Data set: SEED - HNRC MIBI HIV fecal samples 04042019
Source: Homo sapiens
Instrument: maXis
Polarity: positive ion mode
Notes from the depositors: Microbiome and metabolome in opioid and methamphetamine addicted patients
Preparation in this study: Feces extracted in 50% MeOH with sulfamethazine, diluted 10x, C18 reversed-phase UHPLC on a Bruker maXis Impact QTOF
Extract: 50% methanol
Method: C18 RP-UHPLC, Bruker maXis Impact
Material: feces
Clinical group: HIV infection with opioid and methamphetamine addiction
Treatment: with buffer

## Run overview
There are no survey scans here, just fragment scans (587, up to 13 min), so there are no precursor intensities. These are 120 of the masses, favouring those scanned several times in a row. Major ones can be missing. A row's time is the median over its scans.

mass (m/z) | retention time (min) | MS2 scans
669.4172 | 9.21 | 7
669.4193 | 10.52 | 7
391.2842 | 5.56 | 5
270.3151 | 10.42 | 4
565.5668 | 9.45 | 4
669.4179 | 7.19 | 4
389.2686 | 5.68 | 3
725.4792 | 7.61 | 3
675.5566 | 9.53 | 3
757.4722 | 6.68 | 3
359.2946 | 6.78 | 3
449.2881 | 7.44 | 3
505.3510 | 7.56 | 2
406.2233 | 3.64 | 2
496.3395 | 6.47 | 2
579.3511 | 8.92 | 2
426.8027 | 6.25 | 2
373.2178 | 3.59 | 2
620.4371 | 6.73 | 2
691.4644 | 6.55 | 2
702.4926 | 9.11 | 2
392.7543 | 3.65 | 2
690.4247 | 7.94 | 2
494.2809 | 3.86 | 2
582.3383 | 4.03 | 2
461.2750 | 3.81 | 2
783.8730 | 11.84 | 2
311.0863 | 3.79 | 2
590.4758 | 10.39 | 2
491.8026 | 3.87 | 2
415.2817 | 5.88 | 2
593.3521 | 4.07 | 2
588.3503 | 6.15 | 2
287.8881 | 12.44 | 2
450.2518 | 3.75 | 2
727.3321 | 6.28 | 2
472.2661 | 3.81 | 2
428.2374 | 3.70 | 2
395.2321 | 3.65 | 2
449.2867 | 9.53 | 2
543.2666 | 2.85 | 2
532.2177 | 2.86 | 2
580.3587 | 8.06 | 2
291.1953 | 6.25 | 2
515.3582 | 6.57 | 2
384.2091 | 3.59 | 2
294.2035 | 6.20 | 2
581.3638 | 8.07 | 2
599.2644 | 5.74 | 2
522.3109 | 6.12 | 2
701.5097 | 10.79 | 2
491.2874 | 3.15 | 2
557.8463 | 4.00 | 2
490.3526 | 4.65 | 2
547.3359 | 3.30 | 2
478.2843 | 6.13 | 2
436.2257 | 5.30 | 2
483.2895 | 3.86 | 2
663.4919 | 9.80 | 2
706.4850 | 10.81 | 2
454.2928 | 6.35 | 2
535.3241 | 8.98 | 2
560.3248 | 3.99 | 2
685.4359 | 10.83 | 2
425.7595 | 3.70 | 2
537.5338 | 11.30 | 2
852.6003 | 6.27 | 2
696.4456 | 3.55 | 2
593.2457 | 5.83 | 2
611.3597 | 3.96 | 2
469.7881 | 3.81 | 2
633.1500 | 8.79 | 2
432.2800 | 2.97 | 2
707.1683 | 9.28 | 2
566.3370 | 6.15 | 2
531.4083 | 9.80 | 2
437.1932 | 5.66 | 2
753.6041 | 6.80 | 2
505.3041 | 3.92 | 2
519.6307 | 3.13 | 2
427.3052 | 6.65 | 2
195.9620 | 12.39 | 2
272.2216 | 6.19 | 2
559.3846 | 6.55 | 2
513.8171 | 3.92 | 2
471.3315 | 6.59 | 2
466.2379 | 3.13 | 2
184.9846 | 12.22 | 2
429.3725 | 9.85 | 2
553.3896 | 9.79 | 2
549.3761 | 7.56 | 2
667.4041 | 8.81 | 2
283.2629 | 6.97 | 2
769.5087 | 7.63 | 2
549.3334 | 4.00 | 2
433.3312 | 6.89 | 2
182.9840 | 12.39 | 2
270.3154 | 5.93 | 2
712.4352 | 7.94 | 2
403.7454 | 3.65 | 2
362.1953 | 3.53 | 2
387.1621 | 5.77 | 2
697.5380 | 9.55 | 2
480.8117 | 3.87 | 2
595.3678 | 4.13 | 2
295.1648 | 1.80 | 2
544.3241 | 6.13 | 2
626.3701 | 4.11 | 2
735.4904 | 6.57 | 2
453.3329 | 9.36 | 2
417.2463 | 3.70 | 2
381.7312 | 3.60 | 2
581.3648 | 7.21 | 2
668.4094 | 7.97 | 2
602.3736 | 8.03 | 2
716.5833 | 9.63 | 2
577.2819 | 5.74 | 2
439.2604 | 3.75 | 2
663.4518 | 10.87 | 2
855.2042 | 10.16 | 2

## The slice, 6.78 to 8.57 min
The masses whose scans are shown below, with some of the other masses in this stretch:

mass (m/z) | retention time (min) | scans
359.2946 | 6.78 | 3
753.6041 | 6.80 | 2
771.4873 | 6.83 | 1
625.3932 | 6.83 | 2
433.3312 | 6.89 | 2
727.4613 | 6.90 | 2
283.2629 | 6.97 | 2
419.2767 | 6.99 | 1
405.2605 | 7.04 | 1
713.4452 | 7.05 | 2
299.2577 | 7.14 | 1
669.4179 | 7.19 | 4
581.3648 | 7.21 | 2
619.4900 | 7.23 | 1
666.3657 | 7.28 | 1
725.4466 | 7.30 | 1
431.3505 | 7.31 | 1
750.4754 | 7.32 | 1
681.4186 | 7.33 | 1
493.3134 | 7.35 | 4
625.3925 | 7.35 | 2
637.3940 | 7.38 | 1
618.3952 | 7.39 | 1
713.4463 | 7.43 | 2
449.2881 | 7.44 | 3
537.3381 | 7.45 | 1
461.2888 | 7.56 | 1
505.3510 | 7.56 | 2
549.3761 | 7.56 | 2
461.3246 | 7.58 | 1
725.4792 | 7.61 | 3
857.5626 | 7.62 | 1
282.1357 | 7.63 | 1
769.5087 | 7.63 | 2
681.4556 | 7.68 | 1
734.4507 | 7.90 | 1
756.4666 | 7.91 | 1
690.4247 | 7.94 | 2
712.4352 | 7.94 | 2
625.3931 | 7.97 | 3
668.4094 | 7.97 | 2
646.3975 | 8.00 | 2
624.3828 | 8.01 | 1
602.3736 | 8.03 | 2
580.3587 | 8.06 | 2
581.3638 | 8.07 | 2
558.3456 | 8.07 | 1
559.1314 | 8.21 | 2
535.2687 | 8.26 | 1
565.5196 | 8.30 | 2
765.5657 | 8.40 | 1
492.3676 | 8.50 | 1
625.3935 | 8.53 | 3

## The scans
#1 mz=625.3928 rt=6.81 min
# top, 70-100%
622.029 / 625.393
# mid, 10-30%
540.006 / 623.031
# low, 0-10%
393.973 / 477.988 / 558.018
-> Ion formula C32H58NaO10+; adduct and structure open. Another ion of the same compound would help confirm this. Much of the strong signal is not assigned to this ion.

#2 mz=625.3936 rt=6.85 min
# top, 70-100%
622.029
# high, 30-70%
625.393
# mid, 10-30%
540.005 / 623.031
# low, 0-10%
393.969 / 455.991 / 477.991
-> Ion formula C32H58NaO10+; adduct and structure open. Another ion of the same compound would help confirm this. Much of the strong signal is not assigned to this ion.

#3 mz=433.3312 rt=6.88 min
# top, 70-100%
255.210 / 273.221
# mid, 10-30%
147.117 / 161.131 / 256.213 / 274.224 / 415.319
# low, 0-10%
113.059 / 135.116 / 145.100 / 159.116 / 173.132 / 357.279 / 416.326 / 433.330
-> Tentatively Barbourgenin, CC1C2C(CC3C4CCC5CC(O)CCC5(C)C4CCC32C)OC12CCC(CO)CO2 or a related isomer (C27H44O4, [M+H]+).
Annotated peaks: 135.116 C10H15+ | 147.117 C11H15+ | 159.116 C12H15+ | 161.131 C12H17+ | 173.132 C13H17+ | 255.210 C19H27+ | 273.221 C19H29O+ | 357.279 C24H37O2+ | 415.319 C27H43O3+ | 433.330 precursor

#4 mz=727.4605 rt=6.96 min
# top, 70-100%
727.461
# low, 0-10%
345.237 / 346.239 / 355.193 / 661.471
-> [M+Na]+ of C37H68O12; best candidate, uncertain: CCCCCCCCCc1ccc(OCCOCCOCCOCCOCCOCCOCCOCCOCCOCCOCCO)cc1. Another ion of the same compound would help confirm this.
Annotated peaks: 345.237 C20H34NaO3+ | 355.193 C15H31O9+ | 727.461 precursor

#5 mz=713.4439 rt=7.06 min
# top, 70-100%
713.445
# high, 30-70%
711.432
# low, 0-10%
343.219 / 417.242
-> Tentative composition C36H66NaO12+. Another ion of the same compound would help confirm this.

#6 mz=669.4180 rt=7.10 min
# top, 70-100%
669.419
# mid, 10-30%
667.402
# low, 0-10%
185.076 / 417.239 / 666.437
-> Tentative composition C34H62NaO11+. Another ion of the same compound would help confirm this.

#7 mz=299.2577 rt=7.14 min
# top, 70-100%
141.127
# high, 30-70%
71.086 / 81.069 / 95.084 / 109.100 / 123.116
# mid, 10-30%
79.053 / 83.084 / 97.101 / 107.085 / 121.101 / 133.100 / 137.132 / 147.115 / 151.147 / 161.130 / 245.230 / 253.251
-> Ion formula C18H35O3+; adduct and structure open. Likely class: Fatty Acyls.
Annotated peaks: 71.086 C5H11+ | 79.053 C6H7+ | 81.069 C6H9+ | 83.084 C6H11+ | 95.084 C7H11+ | 97.101 C7H13+ | 107.085 C8H11+ | 109.100 C8H13+ | 121.101 C9H13+ | 123.116 C9H15+ | 133.100 C10H13+ | 137.132 C10H17+ | 141.127 C9H17O+ | 147.115 C11H15+ | 151.147 C11H19+ | 161.130 C12H17+ | 253.251 C17H33O+

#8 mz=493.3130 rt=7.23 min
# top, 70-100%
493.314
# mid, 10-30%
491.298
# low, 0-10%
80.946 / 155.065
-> Tentative composition C26H46NaO7+. This scan alone may not settle the call.

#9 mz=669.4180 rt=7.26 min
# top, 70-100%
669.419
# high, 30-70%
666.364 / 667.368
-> Ion formula C34H62NaO11+; adduct and structure open. Another ion of the same compound would help confirm this.

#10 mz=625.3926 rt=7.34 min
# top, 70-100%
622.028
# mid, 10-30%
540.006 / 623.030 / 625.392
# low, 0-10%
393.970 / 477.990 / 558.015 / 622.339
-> Ion formula C32H58NaO10+; adduct and structure open. Another ion of the same compound would help confirm this. Much of the strong signal is not assigned to this ion.

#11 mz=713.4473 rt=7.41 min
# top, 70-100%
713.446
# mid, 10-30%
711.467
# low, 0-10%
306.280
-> Tentative composition C36H66NaO12+. Another ion of the same compound would help confirm this.

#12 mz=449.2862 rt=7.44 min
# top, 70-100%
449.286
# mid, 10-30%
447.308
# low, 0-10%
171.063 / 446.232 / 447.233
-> Ion formula C24H42NaO6+; adduct and structure open. Another ion of the same compound would help confirm this.

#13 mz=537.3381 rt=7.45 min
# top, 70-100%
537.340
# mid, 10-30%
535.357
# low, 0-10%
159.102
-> Ion formula C28H50NaO8+; adduct and structure open. Another ion of the same compound would help confirm this.

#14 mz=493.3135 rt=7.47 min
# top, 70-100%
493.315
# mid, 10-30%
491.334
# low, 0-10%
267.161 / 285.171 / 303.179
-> Ion formula C26H46NaO7+; adduct and structure open. Another ion of the same compound would help confirm this.

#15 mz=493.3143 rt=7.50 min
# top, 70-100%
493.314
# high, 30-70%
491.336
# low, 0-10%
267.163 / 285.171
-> Ion formula C26H46NaO7+; adduct and structure open. Another ion of the same compound would help confirm this.

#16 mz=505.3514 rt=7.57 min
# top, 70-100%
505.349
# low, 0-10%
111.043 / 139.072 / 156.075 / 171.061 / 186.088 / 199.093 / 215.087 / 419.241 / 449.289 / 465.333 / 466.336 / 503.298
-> Tentative composition C28H50NaO6+. This scan alone may not settle the call.
Annotated peaks: 111.043 C6H7O2+ | 139.072 C6H12NaO2+ | 171.061 C6H12NaO4+ | 199.093 C8H16NaO4+ | 215.087 C8H16NaO5+ | 419.241 C22H36NaO6+ | 505.349 precursor

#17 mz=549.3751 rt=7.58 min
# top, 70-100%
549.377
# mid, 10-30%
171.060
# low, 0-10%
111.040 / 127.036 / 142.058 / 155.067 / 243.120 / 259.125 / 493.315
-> Ion C30H54NaO7+, likely [M+Na]+ of C30H54O7; structure open. Another ion of the same compound would help confirm this.
Annotated peaks: 111.040 C4H8NaO2+ | 127.036 C4H8NaO3+ | 155.067 C6H12NaO3+ | 171.060 C6H12NaO4+ | 493.315 C26H46NaO7+ | 549.377 precursor

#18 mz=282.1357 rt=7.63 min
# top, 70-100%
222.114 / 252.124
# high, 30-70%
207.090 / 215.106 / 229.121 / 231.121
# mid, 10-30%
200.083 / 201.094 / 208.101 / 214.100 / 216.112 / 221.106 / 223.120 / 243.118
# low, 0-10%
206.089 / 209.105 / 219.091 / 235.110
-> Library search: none. Formula: undetermined. Losses from the precursor: CH2O to 252.124, C2H4O2 to 222.114.

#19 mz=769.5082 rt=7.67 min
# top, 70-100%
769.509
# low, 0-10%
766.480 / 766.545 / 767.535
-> Tentative composition C40H74NaO12+. Another ion of the same compound would help confirm this.

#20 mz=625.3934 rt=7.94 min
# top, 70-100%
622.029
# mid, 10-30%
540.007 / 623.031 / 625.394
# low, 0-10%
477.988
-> Tentative composition C34H57O10+. This spectrum alone may not be enough to confirm it. Much of the strong signal is not assigned to this ion.

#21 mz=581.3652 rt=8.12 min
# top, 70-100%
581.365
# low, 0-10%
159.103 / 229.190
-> Ion formula C30H54NaO9+; adduct and structure open. Another ion of the same compound would help confirm this.

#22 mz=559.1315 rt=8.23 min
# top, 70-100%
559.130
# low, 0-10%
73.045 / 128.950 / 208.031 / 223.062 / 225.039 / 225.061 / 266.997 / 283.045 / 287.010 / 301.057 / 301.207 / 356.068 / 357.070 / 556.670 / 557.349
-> Reads as siloxane background ion. This scan alone may not settle the call.

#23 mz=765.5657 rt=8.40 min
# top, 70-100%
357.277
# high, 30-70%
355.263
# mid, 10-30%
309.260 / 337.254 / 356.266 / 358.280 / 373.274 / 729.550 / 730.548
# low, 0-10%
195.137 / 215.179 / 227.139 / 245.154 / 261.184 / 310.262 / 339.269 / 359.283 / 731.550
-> Ion formula C48H77O7+; adduct and structure open. Likely class: Steroids and steroid derivatives.
Structure candidates, most likely first: CC(CCC(=O)O)C1CCC2C3C(O)CC4CC(OC(=O)CCC(C)C5CCC6C7C(O)CC8CC(O)CCC8(C)C7CC(O)C56C)CCC4(C)C3CCC12C as [M+H-H2O]+ (14%) | CC(CCC(=O)OC1CCC2(C)C(C1)CC(O)C1C2CCC2(C)C(C(C)CCC(=O)O)CCC12)C1CCC2C3C(O)CC4CC(=O)CCC4(C)C3CCC12C as [M+H]+ (in silico) (8%) | CC(CCC(=O)OC1CCC2(C)C(C1)CC(O)C1C2CC(O)C2(C)C(C(C)CCC(=O)O)CCC12)C1CCC2C3C(O)CC4CC(O)CCC4(C)C3CCC12C as [M+H-H2O]+ (6%) | not listed (72%)
Annotated peaks: 195.137 C12H19O2+ | 215.179 C16H23+ | 245.154 C16H21O2+ | 261.184 C17H25O2+ | 339.269 C24H35O+ | 355.263 C24H35O2+ | 357.277 C24H37O2+ | 373.274 C24H37O3+

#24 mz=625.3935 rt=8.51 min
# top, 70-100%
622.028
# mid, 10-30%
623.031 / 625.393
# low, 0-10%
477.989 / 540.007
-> Tentative composition C34H57O10+. This spectrum alone may not be enough to confirm it. Much of the strong signal is not assigned to this ion.

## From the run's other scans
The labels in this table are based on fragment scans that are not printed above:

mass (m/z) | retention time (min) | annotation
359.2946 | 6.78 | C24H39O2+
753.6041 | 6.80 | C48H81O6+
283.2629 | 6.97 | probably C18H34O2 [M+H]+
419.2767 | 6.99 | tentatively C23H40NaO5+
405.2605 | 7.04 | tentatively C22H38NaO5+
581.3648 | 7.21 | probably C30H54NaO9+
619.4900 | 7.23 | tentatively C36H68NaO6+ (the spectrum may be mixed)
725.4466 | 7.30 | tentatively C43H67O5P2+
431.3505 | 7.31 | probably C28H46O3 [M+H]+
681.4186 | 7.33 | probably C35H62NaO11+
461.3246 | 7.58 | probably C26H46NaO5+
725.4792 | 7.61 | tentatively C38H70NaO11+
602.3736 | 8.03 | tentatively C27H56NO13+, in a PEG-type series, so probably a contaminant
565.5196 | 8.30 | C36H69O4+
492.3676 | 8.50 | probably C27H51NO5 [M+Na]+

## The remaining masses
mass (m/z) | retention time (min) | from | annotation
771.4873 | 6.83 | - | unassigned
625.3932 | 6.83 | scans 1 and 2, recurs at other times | probably C32H58NaO10+ (the spectrum may be mixed) (perhaps background, or a peak's tail)
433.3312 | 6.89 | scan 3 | tentatively Barbourgenin or an isomer, C27H44O4 [M+H]+
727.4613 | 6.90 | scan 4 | tentatively CCCCCCCCCc1ccc(OCCOCCOCCOCCOCCOCCOCCOCCOCCOCCOCCO)cc1, C37H68O12 [M+Na]+, usually a lab contaminant
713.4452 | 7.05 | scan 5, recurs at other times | tentatively C36H66NaO12+ (perhaps background, or a peak's tail)
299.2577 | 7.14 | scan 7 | C18H35O3+
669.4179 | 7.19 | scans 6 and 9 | tentatively C34H62NaO11+
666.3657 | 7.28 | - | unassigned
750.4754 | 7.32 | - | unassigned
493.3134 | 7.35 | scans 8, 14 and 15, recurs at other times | tentatively C26H46NaO7+ (perhaps background, or a peak's tail)
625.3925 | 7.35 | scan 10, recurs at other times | probably C32H58NaO10+ (the spectrum may be mixed) (perhaps background, or a peak's tail)
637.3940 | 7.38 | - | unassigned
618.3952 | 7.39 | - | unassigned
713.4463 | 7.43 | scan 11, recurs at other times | tentatively C36H66NaO12+ (perhaps background, or a peak's tail)
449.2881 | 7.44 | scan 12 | probably C24H42NaO6+
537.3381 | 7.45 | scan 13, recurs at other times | probably C28H50NaO8+ (perhaps background, or a peak's tail)
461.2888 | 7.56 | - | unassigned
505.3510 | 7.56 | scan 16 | tentatively C28H50NaO6+
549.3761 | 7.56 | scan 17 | probably C30H54O7 [M+Na]+
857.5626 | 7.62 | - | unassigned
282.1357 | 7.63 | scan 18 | unassigned
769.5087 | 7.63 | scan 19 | tentatively C40H74NaO12+
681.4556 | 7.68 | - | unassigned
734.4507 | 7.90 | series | probably an ethoxylated polymer, in a series with steps of C2H4O
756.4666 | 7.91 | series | probably an ethoxylated polymer, in a series with steps of C2H4O
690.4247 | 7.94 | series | probably an ethoxylated polymer, in a series with steps of C2H4O
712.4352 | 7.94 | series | probably an ethoxylated polymer, in a series with steps of C2H4O
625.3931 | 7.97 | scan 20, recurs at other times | tentatively C34H57O10+ (the spectrum may be mixed) (perhaps background, or a peak's tail)
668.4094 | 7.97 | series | probably an ethoxylated polymer, in a series with steps of C2H4O
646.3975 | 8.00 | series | probably an ethoxylated polymer, in a series with steps of C2H4O
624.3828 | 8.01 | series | probably an ethoxylated polymer, in a series with steps of C2H4O
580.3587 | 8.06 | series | probably an ethoxylated polymer, in a series with steps of C2H4O
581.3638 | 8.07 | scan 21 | probably C30H54NaO9+
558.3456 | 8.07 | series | probably an ethoxylated polymer, in a series with steps of C2H4O
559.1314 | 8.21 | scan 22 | probably a siloxane background ion
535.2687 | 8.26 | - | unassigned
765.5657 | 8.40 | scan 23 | C48H77O7+
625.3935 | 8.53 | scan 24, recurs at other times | tentatively C34H57O10+ (the spectrum may be mixed) (perhaps background, or a peak's tail)